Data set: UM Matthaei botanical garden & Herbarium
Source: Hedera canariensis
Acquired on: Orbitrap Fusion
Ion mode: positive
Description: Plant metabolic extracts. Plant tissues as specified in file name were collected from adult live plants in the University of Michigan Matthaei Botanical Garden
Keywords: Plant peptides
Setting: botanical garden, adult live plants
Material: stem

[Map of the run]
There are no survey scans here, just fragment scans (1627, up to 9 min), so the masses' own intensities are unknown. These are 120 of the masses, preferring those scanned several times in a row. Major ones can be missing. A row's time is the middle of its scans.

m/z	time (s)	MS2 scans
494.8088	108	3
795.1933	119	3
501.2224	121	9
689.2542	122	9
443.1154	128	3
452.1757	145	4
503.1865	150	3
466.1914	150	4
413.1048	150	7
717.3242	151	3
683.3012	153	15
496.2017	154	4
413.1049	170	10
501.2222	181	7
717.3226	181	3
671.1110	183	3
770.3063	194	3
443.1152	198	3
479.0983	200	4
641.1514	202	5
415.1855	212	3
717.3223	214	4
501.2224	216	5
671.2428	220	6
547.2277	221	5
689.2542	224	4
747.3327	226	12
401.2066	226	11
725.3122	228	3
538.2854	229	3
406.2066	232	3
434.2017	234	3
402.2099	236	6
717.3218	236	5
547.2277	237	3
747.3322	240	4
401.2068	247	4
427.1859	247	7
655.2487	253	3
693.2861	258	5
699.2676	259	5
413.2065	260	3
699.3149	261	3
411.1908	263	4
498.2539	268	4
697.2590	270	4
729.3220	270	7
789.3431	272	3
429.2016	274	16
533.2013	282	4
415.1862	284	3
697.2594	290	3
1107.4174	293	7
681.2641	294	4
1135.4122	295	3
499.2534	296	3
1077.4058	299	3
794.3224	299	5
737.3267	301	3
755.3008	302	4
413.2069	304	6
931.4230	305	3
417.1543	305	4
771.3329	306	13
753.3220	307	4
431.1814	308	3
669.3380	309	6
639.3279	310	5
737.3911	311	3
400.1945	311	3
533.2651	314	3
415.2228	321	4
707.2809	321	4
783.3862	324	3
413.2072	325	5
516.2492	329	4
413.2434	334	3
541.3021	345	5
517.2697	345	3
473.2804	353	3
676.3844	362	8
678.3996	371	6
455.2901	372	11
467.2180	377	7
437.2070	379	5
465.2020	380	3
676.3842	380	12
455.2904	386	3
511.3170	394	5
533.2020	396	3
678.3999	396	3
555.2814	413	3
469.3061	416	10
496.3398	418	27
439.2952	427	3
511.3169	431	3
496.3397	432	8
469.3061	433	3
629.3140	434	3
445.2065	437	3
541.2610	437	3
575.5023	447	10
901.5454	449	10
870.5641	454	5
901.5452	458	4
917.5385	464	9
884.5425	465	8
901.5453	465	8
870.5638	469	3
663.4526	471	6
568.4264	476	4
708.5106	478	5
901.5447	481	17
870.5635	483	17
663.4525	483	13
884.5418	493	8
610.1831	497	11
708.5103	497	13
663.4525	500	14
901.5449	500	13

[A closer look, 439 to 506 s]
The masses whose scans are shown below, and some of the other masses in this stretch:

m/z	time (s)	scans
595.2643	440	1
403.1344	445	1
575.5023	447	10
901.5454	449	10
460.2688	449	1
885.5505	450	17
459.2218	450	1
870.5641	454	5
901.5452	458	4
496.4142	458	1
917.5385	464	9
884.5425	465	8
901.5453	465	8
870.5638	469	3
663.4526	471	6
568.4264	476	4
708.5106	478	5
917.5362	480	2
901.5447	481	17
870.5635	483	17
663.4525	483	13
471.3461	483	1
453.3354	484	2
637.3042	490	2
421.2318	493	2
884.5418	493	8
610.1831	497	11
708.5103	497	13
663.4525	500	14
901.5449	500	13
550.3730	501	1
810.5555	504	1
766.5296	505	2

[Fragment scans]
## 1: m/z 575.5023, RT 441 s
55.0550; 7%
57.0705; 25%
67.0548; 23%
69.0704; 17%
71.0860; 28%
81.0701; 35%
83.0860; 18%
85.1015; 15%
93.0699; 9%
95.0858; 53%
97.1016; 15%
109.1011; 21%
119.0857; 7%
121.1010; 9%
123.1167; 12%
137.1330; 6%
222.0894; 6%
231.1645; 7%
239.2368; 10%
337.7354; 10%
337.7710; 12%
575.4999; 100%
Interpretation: Likely formula C37H68O5 ([M+H-H2O]+, ion C37H67O4+). Confidence 0.91.
Assigned peaks:
55.0550 = C4H7+
57.0705 = C4H9+
67.0548 = C5H7+
69.0704 = C5H9+
71.0860 = C5H11+
81.0701 = C6H9+
83.0860 = C6H11+
85.1015 = C6H13+
93.0699 = C7H9+
95.0858 = C7H11+
97.1016 = C7H13+
109.1011 = C8H13+
119.0857 = C9H11+
121.1010 = C9H13+
123.1167 = C9H15+
137.1330 = C10H17+
239.2368 = C16H31O+
575.4999 = precursor

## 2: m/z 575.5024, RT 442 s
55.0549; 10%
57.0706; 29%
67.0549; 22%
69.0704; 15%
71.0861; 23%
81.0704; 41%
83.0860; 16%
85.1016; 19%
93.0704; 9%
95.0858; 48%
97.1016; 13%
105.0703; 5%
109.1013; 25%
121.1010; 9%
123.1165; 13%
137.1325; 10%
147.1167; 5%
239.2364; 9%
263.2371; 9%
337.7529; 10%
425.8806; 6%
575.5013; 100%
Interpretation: Likely formula C37H68O5 ([M+H-H2O]+, ion C37H67O4+). Confidence 0.93.
Assigned peaks:
55.0549 = C4H7+
57.0706 = C4H9+
67.0549 = C5H7+
69.0704 = C5H9+
71.0861 = C5H11+
81.0704 = C6H9+
83.0860 = C6H11+
85.1016 = C6H13+
93.0704 = C7H9+
95.0858 = C7H11+
97.1016 = C7H13+
105.0703 = C8H9+
109.1013 = C8H13+
121.1010 = C9H13+
123.1165 = C9H15+
137.1325 = C10H17+
147.1167 = C11H15+
239.2364 = C16H31O+
263.2371 = C18H31O+
575.5013 = precursor

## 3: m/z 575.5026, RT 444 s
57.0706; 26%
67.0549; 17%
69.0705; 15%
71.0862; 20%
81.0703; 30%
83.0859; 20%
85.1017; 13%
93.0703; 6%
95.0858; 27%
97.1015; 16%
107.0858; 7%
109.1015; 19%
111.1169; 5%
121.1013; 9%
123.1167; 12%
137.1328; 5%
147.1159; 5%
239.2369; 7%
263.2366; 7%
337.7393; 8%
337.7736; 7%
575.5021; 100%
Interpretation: Likely formula C37H68O5 ([M+H-H2O]+, ion C37H67O4+). Confidence 0.93. Likely class: Glycerolipids.
Assigned peaks:
57.0706 = C4H9+
67.0549 = C5H7+
69.0705 = C5H9+
71.0862 = C5H11+
81.0703 = C6H9+
83.0859 = C6H11+
85.1017 = C6H13+
93.0703 = C7H9+
95.0858 = C7H11+
97.1015 = C7H13+
107.0858 = C8H11+
109.1015 = C8H13+
111.1169 = C8H15+
121.1013 = C9H13+
123.1167 = C9H15+
137.1328 = C10H17+
147.1159 = C11H15+
239.2369 = C16H31O+
263.2366 = C18H31O+
575.5021 = precursor

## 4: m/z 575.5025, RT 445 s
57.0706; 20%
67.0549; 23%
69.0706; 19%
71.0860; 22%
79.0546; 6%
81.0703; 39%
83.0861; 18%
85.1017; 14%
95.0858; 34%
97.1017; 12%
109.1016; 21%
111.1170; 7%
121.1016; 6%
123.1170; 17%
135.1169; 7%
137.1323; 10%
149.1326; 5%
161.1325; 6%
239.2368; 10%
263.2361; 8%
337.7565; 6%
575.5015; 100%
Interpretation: Likely formula C37H68O5 ([M+H-H2O]+, ion C37H67O4+). Confidence 0.93.
Assigned peaks:
57.0706 = C4H9+
67.0549 = C5H7+
69.0706 = C5H9+
71.0860 = C5H11+
79.0546 = C6H7+
81.0703 = C6H9+
83.0861 = C6H11+
85.1017 = C6H13+
95.0858 = C7H11+
97.1017 = C7H13+
109.1016 = C8H13+
111.1170 = C8H15+
121.1016 = C9H13+
123.1170 = C9H15+
135.1169 = C10H15+
137.1323 = C10H17+
149.1326 = C11H17+
161.1325 = C12H17+
239.2368 = C16H31O+
263.2361 = C18H31O+
575.5015 = precursor

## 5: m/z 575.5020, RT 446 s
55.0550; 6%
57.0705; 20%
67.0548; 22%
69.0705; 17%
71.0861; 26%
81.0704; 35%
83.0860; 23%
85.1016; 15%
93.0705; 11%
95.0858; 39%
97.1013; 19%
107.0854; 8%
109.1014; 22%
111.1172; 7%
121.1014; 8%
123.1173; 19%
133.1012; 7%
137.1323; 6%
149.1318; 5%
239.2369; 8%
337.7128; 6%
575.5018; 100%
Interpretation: Likely formula C37H68O5 ([M+H-H2O]+, ion C37H67O4+). Confidence 0.93. Likely class: Glycerolipids.
Assigned peaks:
55.0550 = C4H7+
57.0705 = C4H9+
67.0548 = C5H7+
69.0705 = C5H9+
71.0861 = C5H11+
81.0704 = C6H9+
83.0860 = C6H11+
85.1016 = C6H13+
93.0705 = C7H9+
95.0858 = C7H11+
97.1013 = C7H13+
107.0854 = C8H11+
109.1014 = C8H13+
111.1172 = C8H15+
121.1014 = C9H13+
123.1173 = C9H15+
133.1012 = C10H13+
137.1323 = C10H17+
149.1318 = C11H17+
239.2369 = C16H31O+
575.5018 = precursor

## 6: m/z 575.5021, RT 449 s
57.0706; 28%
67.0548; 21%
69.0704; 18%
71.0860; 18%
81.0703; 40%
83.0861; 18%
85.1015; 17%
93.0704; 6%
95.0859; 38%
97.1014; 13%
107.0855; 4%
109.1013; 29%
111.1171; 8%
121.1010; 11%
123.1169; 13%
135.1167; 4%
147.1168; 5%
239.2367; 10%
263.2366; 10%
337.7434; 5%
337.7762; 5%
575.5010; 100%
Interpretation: Likely formula C37H68O5 ([M+H-H2O]+, ion C37H67O4+). Confidence 0.94. Likely class: Glycerolipids.
Assigned peaks:
57.0706 = C4H9+
67.0548 = C5H7+
69.0704 = C5H9+
71.0860 = C5H11+
81.0703 = C6H9+
83.0861 = C6H11+
85.1015 = C6H13+
93.0704 = C7H9+
95.0859 = C7H11+
97.1014 = C7H13+
107.0855 = C8H11+
109.1013 = C8H13+
111.1171 = C8H15+
121.1010 = C9H13+
123.1169 = C9H15+
135.1167 = C10H15+
147.1168 = C11H15+
239.2367 = C16H31O+
263.2366 = C18H31O+
575.5010 = precursor

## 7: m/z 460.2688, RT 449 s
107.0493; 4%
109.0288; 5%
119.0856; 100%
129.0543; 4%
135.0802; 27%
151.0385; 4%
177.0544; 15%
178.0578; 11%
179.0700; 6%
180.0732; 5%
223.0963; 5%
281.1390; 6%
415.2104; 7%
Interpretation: Ion formula probably C26H38NO6+. Confidence 0.56.
Assigned peaks:
107.0493 = C7H7O+
109.0288 = C6H5O2+
119.0856 = C9H11+
129.0543 = C6H9O3+
135.0802 = C9H11O+
151.0385 = C8H7O3+
177.0544 = C10H9O3+
179.0700 = C10H11O3+
223.0963 = C12H15O4+
415.2104 = C24H31O6+ loss of C2H7N

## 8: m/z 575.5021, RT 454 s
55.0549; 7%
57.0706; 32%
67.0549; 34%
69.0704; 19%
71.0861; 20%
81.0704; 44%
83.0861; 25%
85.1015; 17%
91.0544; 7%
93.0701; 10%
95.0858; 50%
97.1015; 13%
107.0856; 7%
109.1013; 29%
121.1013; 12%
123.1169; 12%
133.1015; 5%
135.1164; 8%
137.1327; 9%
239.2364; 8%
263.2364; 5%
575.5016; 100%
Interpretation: Likely formula C37H68O5 ([M+H-H2O]+, ion C37H67O4+). Confidence 0.94.
Assigned peaks:
55.0549 = C4H7+
57.0706 = C4H9+
67.0549 = C5H7+
69.0704 = C5H9+
71.0861 = C5H11+
81.0704 = C6H9+
83.0861 = C6H11+
85.1015 = C6H13+
91.0544 = C7H7+
93.0701 = C7H9+
95.0858 = C7H11+
97.1015 = C7H13+
107.0856 = C8H11+
109.1013 = C8H13+
121.1013 = C9H13+
123.1169 = C9H15+
133.1015 = C10H13+
135.1164 = C10H15+
137.1327 = C10H17+
239.2364 = C16H31O+
263.2364 = C18H31O+
575.5016 = precursor

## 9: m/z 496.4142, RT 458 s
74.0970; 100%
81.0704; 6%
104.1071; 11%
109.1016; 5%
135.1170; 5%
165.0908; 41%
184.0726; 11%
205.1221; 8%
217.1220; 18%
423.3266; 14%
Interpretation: Small ions: 165.0908 C10H13O2+, 104.1071 C5H14NO+. No formula scored well. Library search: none.

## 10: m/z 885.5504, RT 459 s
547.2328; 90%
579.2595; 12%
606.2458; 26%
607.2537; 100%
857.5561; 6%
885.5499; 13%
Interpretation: [M+H]+ of C55H72N4O6; a weak lead is Pheophytin-b, C=Cc1c(C)c2cc3nc(c4c5[nH]c(cc6nc(cc1[nH]2)C(C=O)=C6CC)c(C)c5C(=O)C4C(=O)OC)C(CCC(=O)OCC=C(C)CCCC(C)CCCC(C)CCCC(C)C)C3C or something close to it. Confidence 0.67. Likely class: Tetrapyrroles and derivatives.
Assigned peaks:
547.2328 = C33H31N4O4+
579.2595 = C34H35N4O5+
606.2458 = C35H34N4O6+•
607.2537 = C35H35N4O6+
857.5561 = C54H73N4O5+ loss of CO
885.5499 = precursor

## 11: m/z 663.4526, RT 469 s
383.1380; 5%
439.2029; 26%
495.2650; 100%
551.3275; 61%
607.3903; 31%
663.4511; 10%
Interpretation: Putatively Tris(2,4-di-tert-butylphenyl)phosphate (C42H63O4P, [M+H]+): CC(C)(C)c1ccc(OP(=O)(Oc2ccc(C(C)(C)C)cc2C(C)(C)C)Oc2ccc(C(C)(C)C)cc2C(C)(C)C)c(C(C)(C)C)c1.
Assigned peaks:
439.2029 = C26H32O4P+
495.2650 = C30H40O4P+
551.3275 = C34H48O4P+
607.3903 = C38H56O4P+ loss of C4H8
663.4511 = precursor

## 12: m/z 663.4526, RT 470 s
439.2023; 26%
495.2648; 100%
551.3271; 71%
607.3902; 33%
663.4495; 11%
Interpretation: Tris(2,4-di-tert-butylphenyl)phosphate, C42H63O4P, [M+H]+, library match (level 2). SMILES CC(C)(C)c1ccc(OP(=O)(Oc2ccc(C(C)(C)C)cc2C(C)(C)C)Oc2ccc(C(C)(C)C)cc2C(C)(C)C)c(C(C)(C)C)c1. (Organic acids and derivatives > Organic phosphoric acids and derivatives).
Assigned peaks:
439.2023 = C26H32O4P+
495.2648 = C30H40O4P+
551.3271 = C34H48O4P+
607.3902 = C38H56O4P+ loss of C4H8
663.4495 = precursor

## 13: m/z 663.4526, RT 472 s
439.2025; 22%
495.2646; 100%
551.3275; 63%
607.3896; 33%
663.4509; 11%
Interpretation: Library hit: Tris(2,4-di-tert-butylphenyl)phosphate; C42H63O4P; [M+H]+; CC(C)(C)c1ccc(OP(=O)(Oc2ccc(C(C)(C)C)cc2C(C)(C)C)Oc2ccc(C(C)(C)C)cc2C(C)(C)C)c(C(C)(C)C)c1.
Assigned peaks:
439.2025 = C26H32O4P+
495.2646 = C30H40O4P+
551.3275 = C34H48O4P+
607.3896 = C38H56O4P+ loss of C4H8
663.4509 = precursor

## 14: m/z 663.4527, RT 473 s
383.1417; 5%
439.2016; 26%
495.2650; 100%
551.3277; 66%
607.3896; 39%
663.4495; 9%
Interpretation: Level 2: Tris(2,4-di-tert-butylphenyl)phosphate | C42H63O4P | [M+H]+ | CC(C)(C)c1ccc(OP(=O)(Oc2ccc(C(C)(C)C)cc2C(C)(C)C)Oc2ccc(C(C)(C)C)cc2C(C)(C)C)c(C(C)(C)C)c1. (Organic acids and derivatives / Organic phosphoric acids and derivatives).
Assigned peaks:
439.2016 = C26H32O4P+
495.2650 = C30H40O4P+
551.3277 = C34H48O4P+
607.3896 = C38H56O4P+ loss of C4H8
663.4495 = precursor

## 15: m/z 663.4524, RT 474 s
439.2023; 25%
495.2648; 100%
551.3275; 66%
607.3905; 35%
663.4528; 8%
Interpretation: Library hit: Tris(2,4-di-tert-butylphenyl)phosphate; C42H63O4P; [M+H]+; CC(C)(C)c1ccc(OP(=O)(Oc2ccc(C(C)(C)C)cc2C(C)(C)C)Oc2ccc(C(C)(C)C)cc2C(C)(C)C)c(C(C)(C)C)c1. Compound class: Organic acids and derivatives / Organic phosphoric acids and derivatives.
Assigned peaks:
439.2023 = C26H32O4P+
495.2648 = C30H40O4P+
551.3275 = C34H48O4P+
607.3905 = C38H56O4P+ loss of C4H8
663.4528 = precursor

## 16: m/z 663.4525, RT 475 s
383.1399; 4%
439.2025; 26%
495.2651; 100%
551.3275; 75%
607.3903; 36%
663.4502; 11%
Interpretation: Tris(2,4-di-tert-butylphenyl)phosphate, C42H63O4P, [M+H]+, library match (level 2). SMILES CC(C)(C)c1ccc(OP(=O)(Oc2ccc(C(C)(C)C)cc2C(C)(C)C)Oc2ccc(C(C)(C)C)cc2C(C)(C)C)c(C(C)(C)C)c1.
Assigned peaks:
383.1399 = C22H24O4P+
439.2025 = C26H32O4P+
495.2651 = C30H40O4P+
551.3275 = C34H48O4P+
607.3903 = C38H56O4P+ loss of C4H8
663.4502 = precursor

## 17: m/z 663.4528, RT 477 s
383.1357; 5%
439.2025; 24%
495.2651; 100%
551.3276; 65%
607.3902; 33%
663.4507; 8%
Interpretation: Level 2: Tris(2,4-di-tert-butylphenyl)phosphate | C42H63O4P | [M+H]+ | CC(C)(C)c1ccc(OP(=O)(Oc2ccc(C(C)(C)C)cc2C(C)(C)C)Oc2ccc(C(C)(C)C)cc2C(C)(C)C)c(C(C)(C)C)c1. Class: Organic acids and derivatives / Organic phosphoric acids and derivatives.
Assigned peaks:
439.2025 = C26H32O4P+
495.2651 = C30H40O4P+
551.3276 = C34H48O4P+
607.3902 = C38H56O4P+ loss of C4H8
663.4507 = precursor

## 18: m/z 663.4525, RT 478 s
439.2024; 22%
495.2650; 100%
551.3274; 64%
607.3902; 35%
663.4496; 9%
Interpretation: Putatively Tris(2,4-di-tert-butylphenyl)phosphate (C42H63O4P, [M+H]+): CC(C)(C)c1ccc(OP(=O)(Oc2ccc(C(C)(C)C)cc2C(C)(C)C)Oc2ccc(C(C)(C)C)cc2C(C)(C)C)c(C(C)(C)C)c1.
Assigned peaks:
439.2024 = C26H32O4P+
495.2650 = C30H40O4P+
551.3274 = C34H48O4P+
607.3902 = C38H56O4P+ loss of C4H8
663.4496 = precursor

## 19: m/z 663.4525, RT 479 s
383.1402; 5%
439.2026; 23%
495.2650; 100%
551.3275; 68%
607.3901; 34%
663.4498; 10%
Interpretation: Neutral formula C42H63O4P ([M+H]+); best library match Tris(2,4-di-tert-butylphenyl)phosphate, SMILES CC(C)(C)c1ccc(OP(=O)(Oc2ccc(C(C)(C)C)cc2C(C)(C)C)Oc2ccc(C(C)(C)C)cc2C(C)(C)C)c(C(C)(C)C)c1. Belongs to Organic acids and derivatives > Organic phosphoric acids and derivatives.
Assigned peaks:
383.1402 = C22H24O4P+
439.2026 = C26H32O4P+
495.2650 = C30H40O4P+
551.3275 = C34H48O4P+
607.3901 = C38H56O4P+ loss of C4H8
663.4498 = precursor

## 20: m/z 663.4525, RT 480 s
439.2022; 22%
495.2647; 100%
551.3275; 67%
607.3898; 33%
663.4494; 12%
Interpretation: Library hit: Tris(2,4-di-tert-butylphenyl)phosphate; C42H63O4P; [M+H]+; CC(C)(C)c1ccc(OP(=O)(Oc2ccc(C(C)(C)C)cc2C(C)(C)C)Oc2ccc(C(C)(C)C)cc2C(C)(C)C)c(C(C)(C)C)c1. (Organic acids and derivatives > Organic phosphoric acids and derivatives).
Assigned peaks:
439.2022 = C26H32O4P+
495.2647 = C30H40O4P+
551.3275 = C34H48O4P+
607.3898 = C38H56O4P+ loss of C4H8
663.4494 = precursor

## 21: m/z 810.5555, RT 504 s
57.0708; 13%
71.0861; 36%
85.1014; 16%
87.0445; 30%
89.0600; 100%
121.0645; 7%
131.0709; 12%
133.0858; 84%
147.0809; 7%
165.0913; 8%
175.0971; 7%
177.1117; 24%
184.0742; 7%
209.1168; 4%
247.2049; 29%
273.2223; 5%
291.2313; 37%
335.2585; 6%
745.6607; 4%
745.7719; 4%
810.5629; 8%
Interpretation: Likely formula C41H76O14 ([M+NH4]+, ion C41H80NO14+). Confidence 0.93. Likely class: Phenol ethers.
Chance of each structure for C41H76O14 [M+NH4]+:
CCCCCCCCCc1ccc(OCCOCCOCCOCCOCCOCCOCCOCCOCCOCCOCCOCCOCCO)cc1 (46%)
CCCCCCC(C)(C)c1ccc(OCCOCCOCCOCCOCCOCCOCCOCCOCCOCCOCCOCCOCCO)cc1 (7%)
CCC(C)CCC(CC)c1ccc(OCCOCCOCCOCCOCCOCCOCCOCCOCCOCCOCCOCCOCCO)cc1 (5%)
CCCCCC(C)(CC)c1ccc(OCCOCCOCCOCCOCCOCCOCCOCCOCCOCCOCCOCCOCCO)cc1 (4%)
other (38%)
Assigned peaks:
57.0708 = C4H9+
71.0861 = C5H11+
85.1014 = C6H13+
87.0445 = C4H7O2+
89.0600 = C4H9O2+
121.0645 = C8H9O+
131.0709 = C6H11O3+
133.0858 = C6H13O3+
147.0809 = C10H11O+
165.0913 = C10H13O2+
175.0971 = C8H15O4+
177.1117 = C8H17O4+
209.1168 = C12H17O3+
247.2049 = C17H27O+
291.2313 = C19H31O2+
335.2585 = C21H35O3+
810.5629 = precursor

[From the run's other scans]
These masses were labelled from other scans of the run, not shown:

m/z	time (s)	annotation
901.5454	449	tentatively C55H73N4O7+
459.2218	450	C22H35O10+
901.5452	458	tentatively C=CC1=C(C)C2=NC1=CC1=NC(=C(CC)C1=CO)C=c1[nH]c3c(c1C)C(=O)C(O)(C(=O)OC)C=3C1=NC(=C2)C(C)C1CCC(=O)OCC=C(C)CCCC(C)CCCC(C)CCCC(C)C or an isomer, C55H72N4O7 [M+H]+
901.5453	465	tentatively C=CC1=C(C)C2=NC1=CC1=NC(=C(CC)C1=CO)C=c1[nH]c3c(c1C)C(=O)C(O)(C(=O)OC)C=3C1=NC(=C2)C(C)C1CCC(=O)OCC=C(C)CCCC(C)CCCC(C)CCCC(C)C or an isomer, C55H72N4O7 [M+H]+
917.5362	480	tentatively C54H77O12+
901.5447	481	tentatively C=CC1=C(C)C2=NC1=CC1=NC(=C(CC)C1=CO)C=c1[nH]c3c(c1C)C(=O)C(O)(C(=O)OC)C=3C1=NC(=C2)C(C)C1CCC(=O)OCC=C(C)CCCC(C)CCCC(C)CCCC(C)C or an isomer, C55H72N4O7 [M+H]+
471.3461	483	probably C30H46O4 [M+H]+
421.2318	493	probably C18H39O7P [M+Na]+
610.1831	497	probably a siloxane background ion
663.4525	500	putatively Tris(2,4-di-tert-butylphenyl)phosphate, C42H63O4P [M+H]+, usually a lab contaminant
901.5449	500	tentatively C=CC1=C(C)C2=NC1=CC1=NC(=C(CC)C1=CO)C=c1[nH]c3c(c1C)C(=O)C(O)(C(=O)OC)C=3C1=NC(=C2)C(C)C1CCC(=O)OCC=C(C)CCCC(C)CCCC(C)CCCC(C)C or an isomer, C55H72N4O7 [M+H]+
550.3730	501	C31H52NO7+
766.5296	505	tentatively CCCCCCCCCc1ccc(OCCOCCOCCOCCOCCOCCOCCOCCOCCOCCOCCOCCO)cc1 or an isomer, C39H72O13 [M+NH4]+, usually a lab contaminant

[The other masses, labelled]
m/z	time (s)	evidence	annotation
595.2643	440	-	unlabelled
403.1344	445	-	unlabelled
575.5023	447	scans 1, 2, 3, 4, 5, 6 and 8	probably C37H68O5 [M+H-H2O]+
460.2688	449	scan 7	tentatively C26H38NO6+
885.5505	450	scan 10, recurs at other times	tentatively Pheophytin-b or an isomer, C55H72N4O6 [M+H]+ (perhaps background, or a peak's tail)
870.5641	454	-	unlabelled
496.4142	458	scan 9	unlabelled
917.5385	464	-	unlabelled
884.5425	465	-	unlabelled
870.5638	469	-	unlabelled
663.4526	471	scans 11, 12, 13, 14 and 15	putatively Tris(2,4-di-tert-butylphenyl)phosphate, C42H63O4P [M+H]+, usually a lab contaminant
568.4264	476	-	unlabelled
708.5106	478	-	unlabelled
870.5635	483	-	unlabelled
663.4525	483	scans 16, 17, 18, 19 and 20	putatively Tris(2,4-di-tert-butylphenyl)phosphate, C42H63O4P [M+H]+, usually a lab contaminant
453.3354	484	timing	probably [M+H-H2O]+ of the molecule that gives 471.3461 (C30H46O4)
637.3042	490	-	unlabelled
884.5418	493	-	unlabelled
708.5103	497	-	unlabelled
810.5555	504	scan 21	probably C41H76O14 [M+NH4]+

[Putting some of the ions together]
- At 483 s, 2 masses probably come from one molecule, C30H46O4: 471.3461 [M+H]+ and 453.3354 [M+H-H2O]+.